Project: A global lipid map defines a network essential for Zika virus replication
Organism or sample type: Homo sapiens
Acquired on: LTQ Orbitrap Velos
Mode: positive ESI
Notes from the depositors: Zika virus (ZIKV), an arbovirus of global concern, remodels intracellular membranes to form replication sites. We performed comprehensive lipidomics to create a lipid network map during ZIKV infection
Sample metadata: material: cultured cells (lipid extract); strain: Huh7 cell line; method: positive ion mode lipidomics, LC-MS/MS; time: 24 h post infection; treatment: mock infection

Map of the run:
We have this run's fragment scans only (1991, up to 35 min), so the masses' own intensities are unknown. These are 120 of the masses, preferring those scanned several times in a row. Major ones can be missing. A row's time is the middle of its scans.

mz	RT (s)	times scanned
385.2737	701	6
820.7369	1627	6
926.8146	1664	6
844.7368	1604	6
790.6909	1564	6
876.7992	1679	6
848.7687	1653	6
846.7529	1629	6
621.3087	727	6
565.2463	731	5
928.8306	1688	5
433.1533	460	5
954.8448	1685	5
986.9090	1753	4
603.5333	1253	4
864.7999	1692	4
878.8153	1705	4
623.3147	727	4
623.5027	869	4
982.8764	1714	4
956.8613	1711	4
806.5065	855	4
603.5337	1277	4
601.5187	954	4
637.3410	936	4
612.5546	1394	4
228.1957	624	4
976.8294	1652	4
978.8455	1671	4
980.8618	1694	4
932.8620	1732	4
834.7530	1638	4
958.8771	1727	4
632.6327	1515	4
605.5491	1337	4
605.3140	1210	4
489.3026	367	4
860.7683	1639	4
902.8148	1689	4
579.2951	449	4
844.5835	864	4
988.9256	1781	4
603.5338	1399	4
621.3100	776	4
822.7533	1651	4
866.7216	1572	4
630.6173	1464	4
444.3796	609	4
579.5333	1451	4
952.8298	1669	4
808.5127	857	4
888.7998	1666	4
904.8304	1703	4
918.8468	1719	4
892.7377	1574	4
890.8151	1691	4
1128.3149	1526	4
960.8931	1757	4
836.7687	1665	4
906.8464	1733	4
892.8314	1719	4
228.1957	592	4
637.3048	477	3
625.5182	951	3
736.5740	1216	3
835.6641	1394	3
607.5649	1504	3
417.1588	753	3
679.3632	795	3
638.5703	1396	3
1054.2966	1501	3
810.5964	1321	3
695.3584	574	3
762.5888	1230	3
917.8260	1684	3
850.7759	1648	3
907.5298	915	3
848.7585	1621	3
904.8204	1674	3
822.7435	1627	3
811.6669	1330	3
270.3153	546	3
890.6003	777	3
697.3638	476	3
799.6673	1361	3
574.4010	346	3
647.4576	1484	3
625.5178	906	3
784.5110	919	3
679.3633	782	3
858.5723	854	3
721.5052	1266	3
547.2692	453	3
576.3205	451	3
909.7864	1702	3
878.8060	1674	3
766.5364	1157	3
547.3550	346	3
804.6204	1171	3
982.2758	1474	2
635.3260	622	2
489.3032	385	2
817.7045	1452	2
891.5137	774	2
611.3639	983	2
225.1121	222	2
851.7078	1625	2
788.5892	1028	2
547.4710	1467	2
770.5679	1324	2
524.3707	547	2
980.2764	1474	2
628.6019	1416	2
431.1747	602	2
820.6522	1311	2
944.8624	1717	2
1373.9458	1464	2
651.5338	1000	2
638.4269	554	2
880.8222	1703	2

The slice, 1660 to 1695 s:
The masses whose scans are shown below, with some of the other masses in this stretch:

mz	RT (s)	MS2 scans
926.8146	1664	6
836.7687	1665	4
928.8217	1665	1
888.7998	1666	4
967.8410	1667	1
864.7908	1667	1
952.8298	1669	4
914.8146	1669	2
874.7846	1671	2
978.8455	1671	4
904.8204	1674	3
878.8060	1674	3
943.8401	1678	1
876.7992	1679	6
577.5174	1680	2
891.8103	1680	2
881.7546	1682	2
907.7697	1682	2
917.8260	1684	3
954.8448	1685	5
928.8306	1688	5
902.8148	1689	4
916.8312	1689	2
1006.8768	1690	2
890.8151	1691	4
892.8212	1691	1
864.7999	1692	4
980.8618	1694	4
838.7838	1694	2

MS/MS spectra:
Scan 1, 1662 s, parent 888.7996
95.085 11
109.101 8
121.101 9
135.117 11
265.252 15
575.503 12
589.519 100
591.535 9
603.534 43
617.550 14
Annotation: Level 3: TG 53:3 | C56H102O6 | [M+NH4]+.

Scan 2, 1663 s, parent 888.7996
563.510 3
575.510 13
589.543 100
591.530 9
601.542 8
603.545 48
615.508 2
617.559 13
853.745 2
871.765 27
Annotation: Tentative composition C56H106NO6+. Estimated probability 0.83.

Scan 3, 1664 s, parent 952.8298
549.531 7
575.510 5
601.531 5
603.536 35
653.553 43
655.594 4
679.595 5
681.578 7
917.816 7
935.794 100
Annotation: Ion formula C61H110NO6+; adduct and structure open. A better scan would help confirm this.

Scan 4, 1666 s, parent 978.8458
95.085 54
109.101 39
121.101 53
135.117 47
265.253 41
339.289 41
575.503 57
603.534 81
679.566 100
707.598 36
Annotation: Assigned product ions: 679.566 C45H75O4+, 603.534 C39H71O4+, 575.503 C37H67O4+, 95.085 C7H11+. triacylglycerol; TG 60:7; C63H108O6; [M+NH4]+.

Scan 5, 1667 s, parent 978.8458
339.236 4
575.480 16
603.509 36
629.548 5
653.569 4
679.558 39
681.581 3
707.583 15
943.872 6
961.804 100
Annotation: Ion formula C63H112NO6+; adduct and structure open.

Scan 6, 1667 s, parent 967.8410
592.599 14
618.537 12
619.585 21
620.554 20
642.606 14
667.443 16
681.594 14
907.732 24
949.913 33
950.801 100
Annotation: Ion formula C61H111N2O6+; adduct and structure open. Another ion of the same compound would help confirm this.

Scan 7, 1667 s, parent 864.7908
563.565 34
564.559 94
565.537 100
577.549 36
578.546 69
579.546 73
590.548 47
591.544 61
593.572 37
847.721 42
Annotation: Tentative composition C54H104NO6+. What was isolated is the M+2 isotope of that ion.

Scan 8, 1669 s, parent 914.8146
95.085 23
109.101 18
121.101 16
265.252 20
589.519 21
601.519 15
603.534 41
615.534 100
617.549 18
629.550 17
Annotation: [M+NH4]+ of TG 55:4, C58H104O6 (rule-based lipid annotation).

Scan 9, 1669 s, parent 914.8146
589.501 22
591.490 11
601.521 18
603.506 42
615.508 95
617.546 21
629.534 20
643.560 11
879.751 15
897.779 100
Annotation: Ion formula C58H108NO6+; adduct and structure open.

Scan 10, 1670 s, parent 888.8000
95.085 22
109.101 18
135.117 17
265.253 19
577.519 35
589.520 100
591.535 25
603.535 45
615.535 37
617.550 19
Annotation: triacylglycerol; TG 53:3; C56H102O6; [M+NH4]+.

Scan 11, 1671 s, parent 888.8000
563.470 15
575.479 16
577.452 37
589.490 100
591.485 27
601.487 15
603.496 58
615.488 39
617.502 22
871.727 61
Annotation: Tentative composition C56H106NO6+. Much of the strong signal is not assigned to this ion.

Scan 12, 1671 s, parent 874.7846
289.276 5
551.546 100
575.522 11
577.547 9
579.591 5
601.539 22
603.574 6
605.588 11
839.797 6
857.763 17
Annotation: Assigned product ions: 605.588 C40H77O3+, 601.539 C36H73O6+. Tentative composition C55H104NO6+.

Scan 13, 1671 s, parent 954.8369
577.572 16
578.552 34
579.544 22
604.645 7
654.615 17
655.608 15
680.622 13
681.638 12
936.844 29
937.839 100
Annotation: Ion formula C61H110NO6+; adduct and structure open. What was isolated is the M+2 isotope of that ion.

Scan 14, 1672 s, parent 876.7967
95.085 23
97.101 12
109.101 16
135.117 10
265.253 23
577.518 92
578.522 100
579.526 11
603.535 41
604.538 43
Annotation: Assigned product ions: 603.535 C39H71O4+, 577.518 C37H69O4+, 265.253 C18H33O+, 109.101 C8H13+, 97.101 C7H13+, 95.085 C7H11+. Level 3: TG 52:2 | C55H102O6 | [M+NH4]+.

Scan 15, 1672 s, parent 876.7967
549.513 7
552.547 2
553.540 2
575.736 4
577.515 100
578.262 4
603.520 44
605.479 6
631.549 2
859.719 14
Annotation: Ion formula C55H106NO6+; adduct and structure open.

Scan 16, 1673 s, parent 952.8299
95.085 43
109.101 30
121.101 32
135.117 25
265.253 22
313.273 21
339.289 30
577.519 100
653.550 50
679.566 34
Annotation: Assigned product ions: 653.550 C43H73O4+, 577.519 C37H69O4+, 95.085 C7H11+. [M+NH4]+ of TG 58:6, C61H106O6 (rule-based lipid annotation).

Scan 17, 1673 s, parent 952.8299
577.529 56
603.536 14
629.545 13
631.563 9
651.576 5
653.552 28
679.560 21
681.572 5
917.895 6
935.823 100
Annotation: triacylglycerol; TG 58:6; C61H106O6; [M+NH4]+. Only the total of carbons and double bonds is known.

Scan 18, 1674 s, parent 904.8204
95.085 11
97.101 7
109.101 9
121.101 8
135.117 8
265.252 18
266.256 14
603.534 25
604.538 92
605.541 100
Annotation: Tentative composition C57H108NO6+. What was isolated is the M+2 isotope of that ion.

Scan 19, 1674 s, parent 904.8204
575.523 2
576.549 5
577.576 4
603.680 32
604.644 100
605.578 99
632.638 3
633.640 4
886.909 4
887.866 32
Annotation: Tentative composition C57H108NO6+. What was isolated is the M+2 isotope of that ion.

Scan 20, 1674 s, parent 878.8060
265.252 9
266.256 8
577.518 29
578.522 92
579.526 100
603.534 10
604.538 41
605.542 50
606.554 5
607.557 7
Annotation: Ion formula C55H106NO6+; adduct and structure open. What was isolated is the M+2 isotope of that ion.

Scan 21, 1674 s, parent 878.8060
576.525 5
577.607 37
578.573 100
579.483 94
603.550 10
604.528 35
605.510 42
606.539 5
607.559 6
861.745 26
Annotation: Tentative composition C55H106NO6+. What was isolated is the M+2 isotope of that ion.

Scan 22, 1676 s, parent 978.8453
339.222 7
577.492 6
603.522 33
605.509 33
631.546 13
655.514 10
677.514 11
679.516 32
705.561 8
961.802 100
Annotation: Tentative composition C63H112NO6+.

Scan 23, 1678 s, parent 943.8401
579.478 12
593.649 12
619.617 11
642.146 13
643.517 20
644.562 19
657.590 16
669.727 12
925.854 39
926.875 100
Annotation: Ion formula C59H111N2O6+; adduct and structure open. Another ion of the same compound would help confirm this.

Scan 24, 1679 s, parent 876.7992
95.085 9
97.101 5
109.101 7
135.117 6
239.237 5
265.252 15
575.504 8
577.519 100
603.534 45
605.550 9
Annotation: triacylglycerol; TG 52:2; C55H102O6; [M+NH4]+.

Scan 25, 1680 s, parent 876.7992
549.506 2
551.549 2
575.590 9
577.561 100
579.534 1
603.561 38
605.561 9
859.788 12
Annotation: Ion formula C55H106NO6+; adduct and structure open. A better scan would help confirm this.

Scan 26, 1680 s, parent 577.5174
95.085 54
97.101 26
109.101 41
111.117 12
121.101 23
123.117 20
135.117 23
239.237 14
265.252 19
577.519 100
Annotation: Ion formula C37H69O4+; adduct and structure open. Estimated probability 1.00. Class: Glycerolipids.

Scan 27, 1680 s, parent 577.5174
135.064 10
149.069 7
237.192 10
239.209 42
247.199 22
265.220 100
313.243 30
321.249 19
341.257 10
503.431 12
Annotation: Tentative composition C37H69O4+. A better scan would help confirm this.

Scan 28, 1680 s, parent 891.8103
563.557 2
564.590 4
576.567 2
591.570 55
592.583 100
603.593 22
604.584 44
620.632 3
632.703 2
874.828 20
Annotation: Tentative composition C55H107N2O6+. Another ion of the same compound would help confirm this.

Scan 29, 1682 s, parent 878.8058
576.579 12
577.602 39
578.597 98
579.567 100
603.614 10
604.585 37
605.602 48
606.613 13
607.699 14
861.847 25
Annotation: Ion formula C55H106NO6+; adduct and structure open. What was isolated is the M+2 isotope of that ion.

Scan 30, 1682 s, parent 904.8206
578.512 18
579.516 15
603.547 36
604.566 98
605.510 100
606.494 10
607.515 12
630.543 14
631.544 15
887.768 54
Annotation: Tentative composition C57H108NO6+. What was isolated is the M+2 isotope of that ion.

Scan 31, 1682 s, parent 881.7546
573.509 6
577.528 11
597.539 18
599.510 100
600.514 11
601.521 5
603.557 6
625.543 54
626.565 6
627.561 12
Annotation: Appears at about the same time as scan 14, and together they fit one molecule, C55H102O6, as [M+NH4]+ there and [M+Na]+ here. So this ion is probably C55H102NaO6+.

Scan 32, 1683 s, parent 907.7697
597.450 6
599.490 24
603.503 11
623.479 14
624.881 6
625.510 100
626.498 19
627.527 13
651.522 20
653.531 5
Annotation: Tentative composition C57H104NaO6+.

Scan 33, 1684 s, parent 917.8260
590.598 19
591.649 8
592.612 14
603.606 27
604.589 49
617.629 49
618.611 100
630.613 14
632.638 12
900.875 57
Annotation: Tentative composition C57H109N2O6+. Another ion of the same compound would help confirm this.

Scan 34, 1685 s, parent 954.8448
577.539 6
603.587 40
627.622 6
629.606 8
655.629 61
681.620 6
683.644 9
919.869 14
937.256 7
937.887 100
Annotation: Assigned product ions: 629.606 C39H81O5+, 603.587 C44H75+. Tentative composition C61H112NO6+. Much of the strong signal is not assigned to this ion.

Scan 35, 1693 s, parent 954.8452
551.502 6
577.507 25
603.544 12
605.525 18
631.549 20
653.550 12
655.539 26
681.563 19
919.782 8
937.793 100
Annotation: Tentative composition C61H112NO6+. Much of the strong signal is not assigned to this ion.

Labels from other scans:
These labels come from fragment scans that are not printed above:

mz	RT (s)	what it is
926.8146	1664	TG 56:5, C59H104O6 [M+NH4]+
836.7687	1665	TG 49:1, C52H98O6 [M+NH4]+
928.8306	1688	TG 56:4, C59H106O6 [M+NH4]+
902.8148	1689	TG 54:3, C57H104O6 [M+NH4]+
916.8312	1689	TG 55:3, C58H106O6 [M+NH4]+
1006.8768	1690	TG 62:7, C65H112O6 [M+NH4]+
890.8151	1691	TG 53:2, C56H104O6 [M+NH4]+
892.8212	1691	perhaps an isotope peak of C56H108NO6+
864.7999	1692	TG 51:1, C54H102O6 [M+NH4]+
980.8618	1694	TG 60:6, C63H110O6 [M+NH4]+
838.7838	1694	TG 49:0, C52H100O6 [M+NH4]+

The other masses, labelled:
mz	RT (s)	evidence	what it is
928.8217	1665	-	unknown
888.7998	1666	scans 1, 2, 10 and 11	TG 53:3, C56H102O6 [M+NH4]+
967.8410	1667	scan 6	probably C61H111N2O6+
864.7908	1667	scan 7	perhaps an isotope peak of C54H104NO6+
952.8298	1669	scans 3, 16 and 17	TG 58:6, C61H106O6 [M+NH4]+
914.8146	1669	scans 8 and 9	TG 55:4, C58H104O6 [M+NH4]+
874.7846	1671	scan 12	tentatively C55H104NO6+
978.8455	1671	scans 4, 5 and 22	TG 60:7, C63H108O6 [M+NH4]+
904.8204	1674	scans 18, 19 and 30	perhaps an isotope peak of C57H108NO6+
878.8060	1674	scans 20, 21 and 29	perhaps an isotope peak of C55H106NO6+
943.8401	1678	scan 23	probably C59H111N2O6+
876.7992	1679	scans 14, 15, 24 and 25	TG 52:2, C55H102O6 [M+NH4]+
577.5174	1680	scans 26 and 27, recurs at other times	C37H69O4+ (perhaps background, or a peak's tail)
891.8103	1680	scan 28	tentatively C55H107N2O6+
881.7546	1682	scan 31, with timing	probably [M+Na]+ of the molecule that gives 876.7992 (TG 52:2)
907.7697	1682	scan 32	tentatively C57H104NaO6+
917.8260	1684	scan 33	tentatively C57H109N2O6+
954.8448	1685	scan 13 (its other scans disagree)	perhaps an isotope peak of C61H110NO6+

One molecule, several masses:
- At 1679 s, 2 masses probably come from one molecule, TG 52:2 (C55H102O6): 876.7992 [M+NH4]+ and 881.7546 [M+Na]+.